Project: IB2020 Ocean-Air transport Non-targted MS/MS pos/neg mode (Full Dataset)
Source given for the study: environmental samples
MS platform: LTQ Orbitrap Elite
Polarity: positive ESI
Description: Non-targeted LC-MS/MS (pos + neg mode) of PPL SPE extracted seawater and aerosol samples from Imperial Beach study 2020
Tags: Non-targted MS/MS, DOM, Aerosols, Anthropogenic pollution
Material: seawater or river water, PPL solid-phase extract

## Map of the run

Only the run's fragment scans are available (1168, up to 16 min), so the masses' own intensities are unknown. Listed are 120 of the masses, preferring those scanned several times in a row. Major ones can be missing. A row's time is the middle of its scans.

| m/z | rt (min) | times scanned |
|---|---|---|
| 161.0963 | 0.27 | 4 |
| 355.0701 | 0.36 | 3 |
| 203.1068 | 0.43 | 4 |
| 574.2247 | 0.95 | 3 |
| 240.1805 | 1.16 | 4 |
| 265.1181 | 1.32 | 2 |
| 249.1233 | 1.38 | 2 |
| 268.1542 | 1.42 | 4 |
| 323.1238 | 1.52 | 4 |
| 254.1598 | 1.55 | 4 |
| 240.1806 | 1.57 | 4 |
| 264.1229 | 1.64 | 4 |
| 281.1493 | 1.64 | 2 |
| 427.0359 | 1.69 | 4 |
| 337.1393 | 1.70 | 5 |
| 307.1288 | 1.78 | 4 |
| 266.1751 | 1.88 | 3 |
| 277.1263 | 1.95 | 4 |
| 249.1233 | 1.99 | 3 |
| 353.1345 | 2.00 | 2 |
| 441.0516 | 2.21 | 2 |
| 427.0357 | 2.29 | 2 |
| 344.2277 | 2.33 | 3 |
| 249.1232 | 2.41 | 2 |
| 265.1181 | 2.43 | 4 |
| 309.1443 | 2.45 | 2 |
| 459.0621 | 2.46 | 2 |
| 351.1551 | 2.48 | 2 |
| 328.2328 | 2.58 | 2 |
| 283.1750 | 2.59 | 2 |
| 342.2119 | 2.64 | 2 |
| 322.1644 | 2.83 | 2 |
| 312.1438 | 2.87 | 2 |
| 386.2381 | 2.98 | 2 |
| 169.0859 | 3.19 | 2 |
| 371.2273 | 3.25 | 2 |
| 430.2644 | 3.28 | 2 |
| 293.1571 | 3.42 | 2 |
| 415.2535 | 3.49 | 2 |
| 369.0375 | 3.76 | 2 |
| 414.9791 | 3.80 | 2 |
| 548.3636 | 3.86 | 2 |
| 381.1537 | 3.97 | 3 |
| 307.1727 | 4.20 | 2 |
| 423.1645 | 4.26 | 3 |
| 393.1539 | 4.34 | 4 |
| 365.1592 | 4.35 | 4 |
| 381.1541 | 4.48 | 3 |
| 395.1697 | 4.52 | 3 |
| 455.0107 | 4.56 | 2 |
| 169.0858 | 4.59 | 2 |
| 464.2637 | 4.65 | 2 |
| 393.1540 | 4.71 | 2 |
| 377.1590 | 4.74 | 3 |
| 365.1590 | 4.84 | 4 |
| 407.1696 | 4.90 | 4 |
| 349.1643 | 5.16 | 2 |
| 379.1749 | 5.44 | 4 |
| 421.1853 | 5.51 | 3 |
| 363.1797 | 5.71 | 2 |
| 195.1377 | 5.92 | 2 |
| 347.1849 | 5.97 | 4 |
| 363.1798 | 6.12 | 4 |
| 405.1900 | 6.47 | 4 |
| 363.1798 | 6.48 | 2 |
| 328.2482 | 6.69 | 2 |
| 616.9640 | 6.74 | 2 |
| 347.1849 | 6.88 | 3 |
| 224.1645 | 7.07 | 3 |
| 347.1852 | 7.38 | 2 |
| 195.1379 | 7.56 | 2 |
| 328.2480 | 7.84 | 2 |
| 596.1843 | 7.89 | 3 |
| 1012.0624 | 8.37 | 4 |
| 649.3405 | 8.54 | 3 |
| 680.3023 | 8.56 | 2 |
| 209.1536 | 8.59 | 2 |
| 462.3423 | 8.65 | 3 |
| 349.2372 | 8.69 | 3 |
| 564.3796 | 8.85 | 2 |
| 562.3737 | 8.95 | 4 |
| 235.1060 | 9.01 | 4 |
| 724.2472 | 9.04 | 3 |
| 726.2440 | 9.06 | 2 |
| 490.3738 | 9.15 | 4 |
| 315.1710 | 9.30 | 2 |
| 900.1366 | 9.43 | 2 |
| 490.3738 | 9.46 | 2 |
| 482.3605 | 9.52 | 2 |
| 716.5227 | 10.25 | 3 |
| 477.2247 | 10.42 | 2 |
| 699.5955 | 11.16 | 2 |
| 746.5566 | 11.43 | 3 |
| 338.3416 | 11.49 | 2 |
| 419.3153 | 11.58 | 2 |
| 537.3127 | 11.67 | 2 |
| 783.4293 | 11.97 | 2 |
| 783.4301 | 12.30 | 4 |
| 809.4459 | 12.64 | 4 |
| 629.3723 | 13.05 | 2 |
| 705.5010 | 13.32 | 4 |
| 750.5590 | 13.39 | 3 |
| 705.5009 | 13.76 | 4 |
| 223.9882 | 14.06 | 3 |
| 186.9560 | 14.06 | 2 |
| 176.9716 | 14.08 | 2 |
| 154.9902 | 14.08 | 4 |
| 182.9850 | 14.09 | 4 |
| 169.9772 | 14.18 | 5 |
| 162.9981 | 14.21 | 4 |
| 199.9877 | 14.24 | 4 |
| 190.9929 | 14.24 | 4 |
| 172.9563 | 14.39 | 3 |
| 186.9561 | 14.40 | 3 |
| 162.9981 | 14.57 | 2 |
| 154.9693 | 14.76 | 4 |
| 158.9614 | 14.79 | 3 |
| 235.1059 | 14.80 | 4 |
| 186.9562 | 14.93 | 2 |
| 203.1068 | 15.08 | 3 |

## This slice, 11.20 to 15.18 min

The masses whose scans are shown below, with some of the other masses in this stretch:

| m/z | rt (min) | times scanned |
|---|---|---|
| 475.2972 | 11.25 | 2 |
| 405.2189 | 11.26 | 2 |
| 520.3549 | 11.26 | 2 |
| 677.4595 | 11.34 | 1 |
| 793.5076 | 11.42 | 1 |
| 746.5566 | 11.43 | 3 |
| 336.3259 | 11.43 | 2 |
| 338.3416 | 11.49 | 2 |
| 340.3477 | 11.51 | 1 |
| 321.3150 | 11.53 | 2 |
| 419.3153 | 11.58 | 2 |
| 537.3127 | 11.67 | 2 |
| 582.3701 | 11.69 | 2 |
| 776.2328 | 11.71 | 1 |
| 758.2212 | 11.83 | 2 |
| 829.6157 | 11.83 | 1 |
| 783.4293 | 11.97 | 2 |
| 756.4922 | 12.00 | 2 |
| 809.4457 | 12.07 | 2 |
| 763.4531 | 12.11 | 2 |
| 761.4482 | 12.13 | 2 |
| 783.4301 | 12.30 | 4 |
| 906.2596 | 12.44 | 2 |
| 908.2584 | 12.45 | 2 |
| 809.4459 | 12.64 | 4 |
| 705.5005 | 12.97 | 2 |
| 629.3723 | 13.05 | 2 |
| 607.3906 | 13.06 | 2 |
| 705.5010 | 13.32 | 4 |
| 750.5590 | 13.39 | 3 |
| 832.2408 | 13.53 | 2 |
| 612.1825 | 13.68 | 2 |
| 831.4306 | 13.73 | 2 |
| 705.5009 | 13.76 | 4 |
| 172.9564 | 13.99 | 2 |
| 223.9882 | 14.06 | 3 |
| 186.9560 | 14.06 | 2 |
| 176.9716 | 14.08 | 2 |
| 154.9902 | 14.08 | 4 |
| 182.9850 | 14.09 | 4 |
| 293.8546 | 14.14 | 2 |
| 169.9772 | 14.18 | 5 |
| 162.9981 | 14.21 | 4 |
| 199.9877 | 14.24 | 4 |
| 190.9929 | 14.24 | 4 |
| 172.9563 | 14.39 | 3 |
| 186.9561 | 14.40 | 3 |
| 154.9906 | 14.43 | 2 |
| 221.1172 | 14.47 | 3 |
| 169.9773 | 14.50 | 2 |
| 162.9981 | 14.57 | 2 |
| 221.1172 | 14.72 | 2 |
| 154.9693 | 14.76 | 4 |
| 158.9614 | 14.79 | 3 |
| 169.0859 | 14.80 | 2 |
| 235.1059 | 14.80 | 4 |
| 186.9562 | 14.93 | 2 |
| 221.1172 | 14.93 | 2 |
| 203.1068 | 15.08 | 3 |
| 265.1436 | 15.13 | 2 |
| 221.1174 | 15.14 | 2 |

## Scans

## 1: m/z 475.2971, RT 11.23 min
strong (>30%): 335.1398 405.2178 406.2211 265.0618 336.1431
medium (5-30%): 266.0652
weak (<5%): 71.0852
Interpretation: Best ion formula, uncertain: C28H44O4P+. Likely class: Organic phosphoric acids and derivatives.
Peaks: m/z 405.2178 C23H34O4P+ (loss of C5H10) | m/z 335.1398 C18H24O4P+ | m/z 265.0618 C13H14O4P+ | m/z 71.0852 C5H11+

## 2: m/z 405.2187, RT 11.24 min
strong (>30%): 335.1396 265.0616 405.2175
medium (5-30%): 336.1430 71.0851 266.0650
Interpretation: Ion C23H34O4P+, likely [M+H]+ of C23H33O4P; structure open. Likely class: Organic phosphoric acids and derivatives.
Chance of each structure for C23H33O4P [M+H]+: 17% CCC(C)(C)c1ccc(OP(=O)(OC)Oc2ccc(C(C)(C)CC)cc2)cc1 (in silico) | 83% something else
Peaks: m/z 405.2175 C23H34O4P+ (precursor) | m/z 335.1396 C18H24O4P+ (loss of C5H10) | m/z 265.0616 C13H14O4P+ | m/z 71.0851 C5H11+

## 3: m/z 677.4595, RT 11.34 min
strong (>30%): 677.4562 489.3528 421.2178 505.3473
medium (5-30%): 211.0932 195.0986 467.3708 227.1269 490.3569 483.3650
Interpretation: Best ion formula, uncertain: C37H66NaO9+.
Peaks: m/z 677.4562 C37H66NaO9+ (precursor) | m/z 505.3473 C28H50NaO6+ | m/z 489.3528 C28H50NaO5+ | m/z 467.3708 C28H51O5+ | m/z 421.2178 C21H34NaO7+ | m/z 227.1269 C12H19O4+ | m/z 211.0932 C9H16NaO4+ | m/z 195.0986 C9H16NaO3+

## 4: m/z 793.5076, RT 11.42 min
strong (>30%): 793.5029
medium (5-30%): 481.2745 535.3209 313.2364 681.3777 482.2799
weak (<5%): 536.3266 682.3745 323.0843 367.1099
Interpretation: Best ion formula, uncertain: C42H74NaO12+.
Chance of each structure for C42H74O12 [M+Na]+: 11% CCCCC(CC)COC(=O)CCCCC(=O)OCC(C)COC(=O)CCCCC(=O)OCC(C)COC(=O)CCCCC(=O)OCC(CC)CCCC (in silico) | 89% something else
Peaks: m/z 793.5029 C42H74NaO12+ (precursor) | m/z 681.3777 C34H58NaO12+ | m/z 535.3209 C28H48NaO8+ | m/z 481.2745 C24H42NaO8+ | m/z 313.2364 C18H33O4+

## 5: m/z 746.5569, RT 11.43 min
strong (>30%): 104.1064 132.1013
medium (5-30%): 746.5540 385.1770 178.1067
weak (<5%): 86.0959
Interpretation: Ion C44H76NO8+, likely [M+H]+ of C44H75NO8; structure open. Likely class: Glycerolipids.
Peaks: m/z 746.5540 C44H76NO8+ (precursor) | m/z 385.1770 C26H25O3+ | m/z 178.1067 C7H16NO4+ | m/z 132.1013 C6H14NO2+ | m/z 104.1064 C5H14NO+

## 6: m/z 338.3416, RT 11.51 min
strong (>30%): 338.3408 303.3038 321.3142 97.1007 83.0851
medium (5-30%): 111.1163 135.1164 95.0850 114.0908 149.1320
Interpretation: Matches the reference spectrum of FA 22:1 amide: C22H43NO, ion [M+H]+. Class: fatty acid amide.
Peaks: m/z 338.3408 C22H44NO+ (precursor) | m/z 321.3142 C22H41O+ (loss of NH3) | m/z 303.3038 C22H39+ (loss of H2O + NH3) | m/z 149.1320 C11H17+ | m/z 135.1164 C10H15+ | m/z 114.0908 C6H12NO+ | m/z 111.1163 C8H15+ | m/z 97.1007 C7H13+ | m/z 95.0850 C7H11+ | m/z 83.0851 C6H11+

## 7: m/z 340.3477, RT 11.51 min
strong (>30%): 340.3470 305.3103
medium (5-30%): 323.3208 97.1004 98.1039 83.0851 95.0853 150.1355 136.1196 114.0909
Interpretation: Mass differences fit NH3 to 323.3208, H2O + NH3 to 305.3103. By mass alone: 114.0909 C6H12NO+, 97.1004 C7H13+, 95.0853 C7H11+, 83.0851 C6H11+.

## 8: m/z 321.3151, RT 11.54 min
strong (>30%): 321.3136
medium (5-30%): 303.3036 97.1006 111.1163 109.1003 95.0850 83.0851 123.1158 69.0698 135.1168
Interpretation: Comes out with scan 6, and the two masses fit one molecule, C22H43NO, as [M+H]+ there and [M+H-NH3]+ here. That would make the ion C22H41O+.
Peaks: m/z 321.3136 C22H41O+ (precursor) | m/z 303.3036 C22H39+ (loss of H2O) | m/z 135.1168 C10H15+ | m/z 123.1158 C9H15+ | m/z 111.1163 C8H15+ | m/z 109.1003 C8H13+ | m/z 97.1006 C7H13+ | m/z 95.0850 C7H11+ | m/z 83.0851 C6H11+ | m/z 69.0698 C5H9+

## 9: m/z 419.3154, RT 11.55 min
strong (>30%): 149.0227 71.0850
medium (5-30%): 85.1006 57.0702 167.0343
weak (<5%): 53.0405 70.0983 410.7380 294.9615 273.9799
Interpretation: [M+H]+ of C26H42O4; probably Diisononyl phthalate, CC(C)CCCCCCOC(=O)c1ccccc1C(=O)OCCCCCCC(C)C or a near isomer. Likely class: Benzene and substituted derivatives. This scan alone may not settle the call.
Chance of each structure for C26H42O4 [M+H]+: 40% Diisononyl phthalate, CC(C)CCCCCCOC(=O)c1ccccc1C(=O)OCCCCCCC(C)C | 7% Dinonyl phthalate, CCCCCCCCCOC(=O)c1ccccc1C(=O)OCCCCCCCCC | 5% 2-(16-methylheptadecoxycarbonyl)benzoic acid, CC(C)CCCCCCCCCCCCCCCOC(=O)c1ccccc1C(=O)O | 4% Octyl decyl phthalate, CCCCCCCCCCOC(=O)c1ccccc1C(=O)OCCCCCCCC | 4% 2-(15-methylheptadecoxycarbonyl)benzoic acid, CCC(C)CCCCCCCCCCCCCCOC(=O)c1ccccc1C(=O)O | 40% something else
Peaks: m/z 149.0227 C8H5O3+ | m/z 85.1006 C6H13+ | m/z 71.0850 C5H11+ | m/z 57.0702 C4H9+

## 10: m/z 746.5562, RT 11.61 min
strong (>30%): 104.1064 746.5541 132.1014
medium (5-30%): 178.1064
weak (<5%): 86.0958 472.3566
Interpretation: Ion C44H76NO8+, likely [M+H]+ of C44H75NO8; structure open. Likely class: Glycerolipids.
Peaks: m/z 746.5541 C44H76NO8+ (precursor) | m/z 178.1064 C7H16NO4+ | m/z 132.1014 C6H14NO2+ | m/z 104.1064 C5H14NO+ | m/z 86.0958 C5H12N+

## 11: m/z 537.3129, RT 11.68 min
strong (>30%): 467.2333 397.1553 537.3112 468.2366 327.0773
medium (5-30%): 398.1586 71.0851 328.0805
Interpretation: Tentatively tris[4-(2-methylbutan-2-yl)phenyl] phosphate, CCC(C)(C)c1ccc(OP(=O)(Oc2ccc(C(C)(C)CC)cc2)Oc2ccc(C(C)(C)CC)cc2)cc1 or a related isomer (C33H45O4P, [M+H]+).
Chance of each structure for C33H45O4P [M+H]+: 42% tris[4-(2-methylbutan-2-yl)phenyl] phosphate, CCC(C)(C)c1ccc(OP(=O)(Oc2ccc(C(C)(C)CC)cc2)Oc2ccc(C(C)(C)CC)cc2)cc1 | 10% tris[2-(2-methylbutan-2-yl)phenyl] phosphate, CCC(C)(C)c1ccccc1OP(=O)(Oc1ccccc1C(C)(C)CC)Oc1ccccc1C(C)(C)CC | 48% something else
Peaks: m/z 537.3112 C33H46O4P+ (precursor) | m/z 467.2333 C28H36O4P+ (loss of C5H10) | m/z 397.1553 C23H26O4P+ | m/z 327.0773 C18H16O4P+ | m/z 71.0851 C5H11+

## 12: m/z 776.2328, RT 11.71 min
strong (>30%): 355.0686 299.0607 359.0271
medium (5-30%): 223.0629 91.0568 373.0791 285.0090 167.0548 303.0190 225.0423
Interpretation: Reads as siloxane background ion.

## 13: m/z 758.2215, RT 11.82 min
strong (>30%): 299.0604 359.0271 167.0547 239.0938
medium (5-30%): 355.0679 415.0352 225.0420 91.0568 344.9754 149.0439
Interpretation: Reads as siloxane background ion.

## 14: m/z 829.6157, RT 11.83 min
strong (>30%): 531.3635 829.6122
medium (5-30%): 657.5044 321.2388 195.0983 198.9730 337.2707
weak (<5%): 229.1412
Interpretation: Best ion formula, uncertain: C48H86NaO9+.
Peaks: m/z 829.6122 C48H86NaO9+ (precursor) | m/z 337.2707 C19H38NaO3+ | m/z 321.2388 C18H34NaO3+ | m/z 195.0983 C9H16NaO3+

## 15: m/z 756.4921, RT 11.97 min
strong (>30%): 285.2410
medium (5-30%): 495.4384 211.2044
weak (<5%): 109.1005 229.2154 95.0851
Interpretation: SQDG 14:0_14:0, C37H70O12S, [M+NH4]+; sulfoquinovosyldiacylglycerol by its class-specific fragments.
Peaks: m/z 495.4384 C31H59O4+ | m/z 285.2410 C17H33O3+ | m/z 211.2044 C14H27O+

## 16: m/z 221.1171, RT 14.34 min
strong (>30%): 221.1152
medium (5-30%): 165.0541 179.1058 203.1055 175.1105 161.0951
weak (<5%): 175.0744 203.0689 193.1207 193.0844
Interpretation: The ion is C13H17O3+.
Peaks: m/z 221.1152 C13H17O3+ (precursor) | m/z 203.1055 C13H15O2+ (loss of H2O) | m/z 193.1207 C12H17O2+ (loss of CO) | m/z 193.0844 C11H13O3+ (loss of C2H4) | m/z 179.1058 C11H15O2+ (loss of C2H2O) | m/z 175.1105 C12H15O+ (loss of CH2O2) | m/z 175.0744 C11H11O2+ (loss of C2H6O) | m/z 165.0541 C9H9O3+ (loss of C4H8) | m/z 161.0951 C11H13O+ (loss of C2H4O2)

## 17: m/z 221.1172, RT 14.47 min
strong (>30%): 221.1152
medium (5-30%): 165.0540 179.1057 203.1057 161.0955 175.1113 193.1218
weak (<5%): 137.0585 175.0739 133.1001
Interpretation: The ion is C13H17O3+.
Peaks: m/z 221.1152 C13H17O3+ (precursor) | m/z 203.1057 C13H15O2+ (loss of H2O) | m/z 193.1218 C12H17O2+ (loss of CO) | m/z 179.1057 C11H15O2+ (loss of C2H2O) | m/z 175.1113 C12H15O+ (loss of CH2O2) | m/z 175.0739 C11H11O2+ (loss of C2H6O) | m/z 165.0540 C9H9O3+ (loss of C4H8) | m/z 161.0955 C11H13O+ (loss of C2H4O2) | m/z 137.0585 C8H9O2+ (loss of C5H8O) | m/z 133.1001 C10H13+ (loss of C3H4O3)

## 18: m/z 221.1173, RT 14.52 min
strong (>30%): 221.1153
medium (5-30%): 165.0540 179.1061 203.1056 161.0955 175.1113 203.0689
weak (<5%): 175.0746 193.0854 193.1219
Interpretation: The ion is C13H17O3+.
Peaks: m/z 221.1153 C13H17O3+ (precursor) | m/z 203.1056 C13H15O2+ (loss of H2O) | m/z 193.1219 C12H17O2+ (loss of CO) | m/z 193.0854 C11H13O3+ (loss of C2H4) | m/z 179.1061 C11H15O2+ (loss of C2H2O) | m/z 175.1113 C12H15O+ (loss of CH2O2) | m/z 175.0746 C11H11O2+ (loss of C2H6O) | m/z 165.0540 C9H9O3+ (loss of C4H8) | m/z 161.0955 C11H13O+ (loss of C2H4O2)

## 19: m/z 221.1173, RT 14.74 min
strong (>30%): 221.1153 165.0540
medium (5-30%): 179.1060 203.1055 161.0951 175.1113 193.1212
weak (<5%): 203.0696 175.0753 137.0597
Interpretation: The ion is C13H17O3+.
Peaks: m/z 221.1153 C13H17O3+ (precursor) | m/z 203.1055 C13H15O2+ (loss of H2O) | m/z 193.1212 C12H17O2+ (loss of CO) | m/z 179.1060 C11H15O2+ (loss of C2H2O) | m/z 175.1113 C12H15O+ (loss of CH2O2) | m/z 175.0753 C11H11O2+ (loss of C2H6O) | m/z 165.0540 C9H9O3+ (loss of C4H8) | m/z 161.0951 C11H13O+ (loss of C2H4O2) | m/z 137.0597 C8H9O2+ (loss of C5H8O)

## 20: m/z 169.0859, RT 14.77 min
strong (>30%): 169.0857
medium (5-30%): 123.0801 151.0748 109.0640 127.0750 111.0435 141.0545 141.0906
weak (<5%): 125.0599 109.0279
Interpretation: Ion C9H13O3+, likely [M+H]+ of C9H12O3; structure open.
Chance of each structure for C9H12O3 [M+H]+: 11% 3-methyl-2-(3-oxobutyl)-2H-furan-5-one, CC(=O)CCC1OC(=O)C=C1C | 4% 3,5-dimethyl-5-(2-oxopropyl)furan-2-one, CC(=O)CC1(C)C=C(C)C(=O)O1 | 3% 8-oxaspiro[4.5]decane-7,9-dione, O=C1CC2(CCCC2)CC(=O)O1 | 82% something else
Peaks: m/z 169.0857 C9H13O3+ (precursor) | m/z 151.0748 C9H11O2+ (loss of H2O) | m/z 141.0906 C8H13O2+ (loss of CO) | m/z 141.0545 C7H9O3+ (loss of C2H4) | m/z 127.0750 C7H11O2+ (loss of C2H2O) | m/z 125.0599 C7H9O2+ (loss of C2H4O) | m/z 123.0801 C8H11O+ (loss of CH2O2) | m/z 111.0435 C6H7O2+ (loss of C3H6O) | m/z 109.0640 C7H9O+ (loss of C2H4O2) | m/z 109.0279 C6H5O2+ (loss of C3H8O)

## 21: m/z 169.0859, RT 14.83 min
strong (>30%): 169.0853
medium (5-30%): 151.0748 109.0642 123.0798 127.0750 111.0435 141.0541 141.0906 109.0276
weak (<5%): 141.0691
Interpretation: Ion C9H13O3+, likely [M+H]+ of C9H12O3; structure open.
Chance of each structure for C9H12O3 [M+H]+: 11% 3-methyl-2-(3-oxobutyl)-2H-furan-5-one, CC(=O)CCC1OC(=O)C=C1C | 4% 3,5-dimethyl-5-(2-oxopropyl)furan-2-one, CC(=O)CC1(C)C=C(C)C(=O)O1 | 3% 8-oxaspiro[4.5]decane-7,9-dione, O=C1CC2(CCCC2)CC(=O)O1 | 82% something else
Peaks: m/z 169.0853 C9H13O3+ (precursor) | m/z 151.0748 C9H11O2+ (loss of H2O) | m/z 141.0906 C8H13O2+ (loss of CO) | m/z 141.0541 C7H9O3+ (loss of C2H4) | m/z 127.0750 C7H11O2+ (loss of C2H2O) | m/z 123.0798 C8H11O+ (loss of CH2O2) | m/z 111.0435 C6H7O2+ (loss of C3H6O) | m/z 109.0642 C7H9O+ (loss of C2H4O2) | m/z 109.0276 C6H5O2+ (loss of C3H8O)

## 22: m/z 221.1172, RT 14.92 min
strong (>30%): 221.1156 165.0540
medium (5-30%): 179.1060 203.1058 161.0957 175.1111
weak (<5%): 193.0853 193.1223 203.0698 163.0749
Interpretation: The ion is C13H17O3+.
Peaks: m/z 221.1156 C13H17O3+ (precursor) | m/z 203.1058 C13H15O2+ (loss of H2O) | m/z 193.1223 C12H17O2+ (loss of CO) | m/z 193.0853 C11H13O3+ (loss of C2H4) | m/z 179.1060 C11H15O2+ (loss of C2H2O) | m/z 175.1111 C12H15O+ (loss of CH2O2) | m/z 165.0540 C9H9O3+ (loss of C4H8) | m/z 163.0749 C10H11O2+ (loss of C3H6O) | m/z 161.0957 C11H13O+ (loss of C2H4O2)

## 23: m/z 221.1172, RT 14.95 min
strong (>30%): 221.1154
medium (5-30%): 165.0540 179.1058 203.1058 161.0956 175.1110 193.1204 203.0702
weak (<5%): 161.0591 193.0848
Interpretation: The ion is C13H17O3+.
Peaks: m/z 221.1154 C13H17O3+ (precursor) | m/z 203.1058 C13H15O2+ (loss of H2O) | m/z 193.0848 C11H13O3+ (loss of C2H4) | m/z 179.1058 C11H15O2+ (loss of C2H2O) | m/z 175.1110 C12H15O+ (loss of CH2O2) | m/z 165.0540 C9H9O3+ (loss of C4H8) | m/z 161.0956 C11H13O+ (loss of C2H4O2) | m/z 161.0591 C10H9O2+ (loss of C3H8O)

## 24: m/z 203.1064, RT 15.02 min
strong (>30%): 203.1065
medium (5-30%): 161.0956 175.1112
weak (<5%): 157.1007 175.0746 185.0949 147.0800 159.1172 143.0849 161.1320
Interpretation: The ion is C13H15O2+.
Peaks: m/z 203.1065 C13H15O2+ (precursor) | m/z 185.0949 C13H13O+ (loss of H2O) | m/z 175.1112 C12H15O+ (loss of CO) | m/z 175.0746 C11H11O2+ (loss of C2H4) | m/z 161.0956 C11H13O+ (loss of C2H2O) | m/z 157.1007 C12H13+ (loss of CH2O2) | m/z 147.0800 C10H11O+ (loss of C3H4O) | m/z 143.0849 C11H11+ (loss of C2H4O2)

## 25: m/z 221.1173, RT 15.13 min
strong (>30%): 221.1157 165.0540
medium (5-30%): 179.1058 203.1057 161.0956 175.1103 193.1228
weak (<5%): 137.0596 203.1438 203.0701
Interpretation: The ion is C13H17O3+.
Peaks: m/z 221.1157 C13H17O3+ (precursor) | m/z 203.1057 C13H15O2+ (loss of H2O) | m/z 179.1058 C11H15O2+ (loss of C2H2O) | m/z 175.1103 C12H15O+ (loss of CH2O2) | m/z 165.0540 C9H9O3+ (loss of C4H8) | m/z 161.0956 C11H13O+ (loss of C2H4O2) | m/z 137.0596 C8H9O2+ (loss of C5H8O)

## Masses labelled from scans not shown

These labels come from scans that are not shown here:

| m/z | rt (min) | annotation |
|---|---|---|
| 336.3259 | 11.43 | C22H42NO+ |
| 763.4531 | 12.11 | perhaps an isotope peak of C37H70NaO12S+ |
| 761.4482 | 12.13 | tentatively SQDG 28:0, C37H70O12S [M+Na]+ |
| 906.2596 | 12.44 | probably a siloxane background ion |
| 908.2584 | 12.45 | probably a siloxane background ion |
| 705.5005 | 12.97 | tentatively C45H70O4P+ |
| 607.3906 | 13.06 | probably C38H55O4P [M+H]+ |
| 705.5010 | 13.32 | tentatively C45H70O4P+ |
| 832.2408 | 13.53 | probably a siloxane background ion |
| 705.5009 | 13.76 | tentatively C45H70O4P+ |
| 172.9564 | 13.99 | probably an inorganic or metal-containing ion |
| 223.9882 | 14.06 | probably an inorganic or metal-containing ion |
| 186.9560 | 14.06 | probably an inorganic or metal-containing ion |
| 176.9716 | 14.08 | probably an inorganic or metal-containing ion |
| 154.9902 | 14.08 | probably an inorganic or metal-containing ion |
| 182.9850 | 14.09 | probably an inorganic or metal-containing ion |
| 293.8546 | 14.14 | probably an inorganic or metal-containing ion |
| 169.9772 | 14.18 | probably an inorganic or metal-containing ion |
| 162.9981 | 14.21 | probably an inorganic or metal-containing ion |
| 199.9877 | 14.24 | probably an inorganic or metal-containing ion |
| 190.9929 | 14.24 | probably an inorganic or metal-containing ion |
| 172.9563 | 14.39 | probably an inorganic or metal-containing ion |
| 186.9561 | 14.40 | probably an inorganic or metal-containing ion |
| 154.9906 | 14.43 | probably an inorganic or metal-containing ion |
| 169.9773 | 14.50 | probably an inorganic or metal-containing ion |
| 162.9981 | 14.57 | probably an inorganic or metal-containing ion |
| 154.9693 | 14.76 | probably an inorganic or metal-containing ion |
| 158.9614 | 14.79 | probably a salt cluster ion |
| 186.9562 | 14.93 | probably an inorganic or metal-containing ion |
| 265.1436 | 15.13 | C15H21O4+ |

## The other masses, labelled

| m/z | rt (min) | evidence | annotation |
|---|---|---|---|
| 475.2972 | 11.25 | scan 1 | tentatively C28H44O4P+ |
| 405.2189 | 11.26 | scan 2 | probably C23H33O4P [M+H]+ |
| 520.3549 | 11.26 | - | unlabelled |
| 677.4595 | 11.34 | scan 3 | tentatively C37H66NaO9+ |
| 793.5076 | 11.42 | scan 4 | tentatively C42H74NaO12+ |
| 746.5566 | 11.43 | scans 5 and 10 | probably C44H75NO8 [M+H]+ |
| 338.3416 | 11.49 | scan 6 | putatively FA 22:1 amide, C22H43NO [M+H]+, usually a lab contaminant |
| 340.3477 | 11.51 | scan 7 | unlabelled |
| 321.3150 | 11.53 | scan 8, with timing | probably [M+H-NH3]+ of the molecule that gives 338.3416 (putatively FA 22:1 amide), usually a lab contaminant |
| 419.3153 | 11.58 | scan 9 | likely Diisononyl phthalate or an isomer, C26H42O4 [M+H]+, usually a lab contaminant |
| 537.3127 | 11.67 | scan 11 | tentatively tris[4-(2-methylbutan-2-yl)phenyl] phosphate or an isomer, C33H45O4P [M+H]+, usually a lab contaminant |
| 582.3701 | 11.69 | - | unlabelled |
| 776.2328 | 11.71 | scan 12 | probably a siloxane background ion |
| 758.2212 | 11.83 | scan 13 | probably a siloxane background ion |
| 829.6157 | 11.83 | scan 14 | tentatively C48H86NaO9+ |
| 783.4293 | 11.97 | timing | probably [M+2Na-H]+ of the molecule that gives 756.4922 (SQDG 14:0_14:0) |
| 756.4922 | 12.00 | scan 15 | SQDG 14:0_14:0, C37H70O12S [M+NH4]+ |
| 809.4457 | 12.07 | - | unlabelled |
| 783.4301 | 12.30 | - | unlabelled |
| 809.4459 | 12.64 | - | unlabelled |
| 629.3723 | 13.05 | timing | probably [M+Na]+ of the molecule that gives 607.3906 (C38H55O4P) |
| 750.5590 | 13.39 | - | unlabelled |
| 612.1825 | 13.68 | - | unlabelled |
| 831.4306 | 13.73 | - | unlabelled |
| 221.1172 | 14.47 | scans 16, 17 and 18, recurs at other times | C13H17O3+ (perhaps background, or a peak's tail) |
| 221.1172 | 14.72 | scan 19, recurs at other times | C13H17O3+ (perhaps background, or a peak's tail) |
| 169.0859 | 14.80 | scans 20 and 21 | probably C9H12O3 [M+H]+ |
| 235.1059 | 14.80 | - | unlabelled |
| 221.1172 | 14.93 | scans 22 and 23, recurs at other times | C13H17O3+ (perhaps background, or a peak's tail) |
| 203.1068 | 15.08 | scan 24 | C13H15O2+ |
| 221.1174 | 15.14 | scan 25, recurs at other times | C13H17O3+ (perhaps background, or a peak's tail) |

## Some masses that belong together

- At 11.49 min, 2 masses probably come from one molecule, putatively FA 22:1 amide (C22H43NO), usually a lab contaminant: 338.3416 [M+H]+ and 321.3150 [M+H-NH3]+.
- At 12.00 min, 2 masses probably come from one molecule, SQDG 14:0_14:0 (C37H70O12S): 756.4922 [M+NH4]+ and 783.4293 [M+2Na-H]+.
- At 13.06 min, 2 masses probably come from one molecule, C38H55O4P: 607.3906 [M+H]+ and 629.3723 [M+Na]+.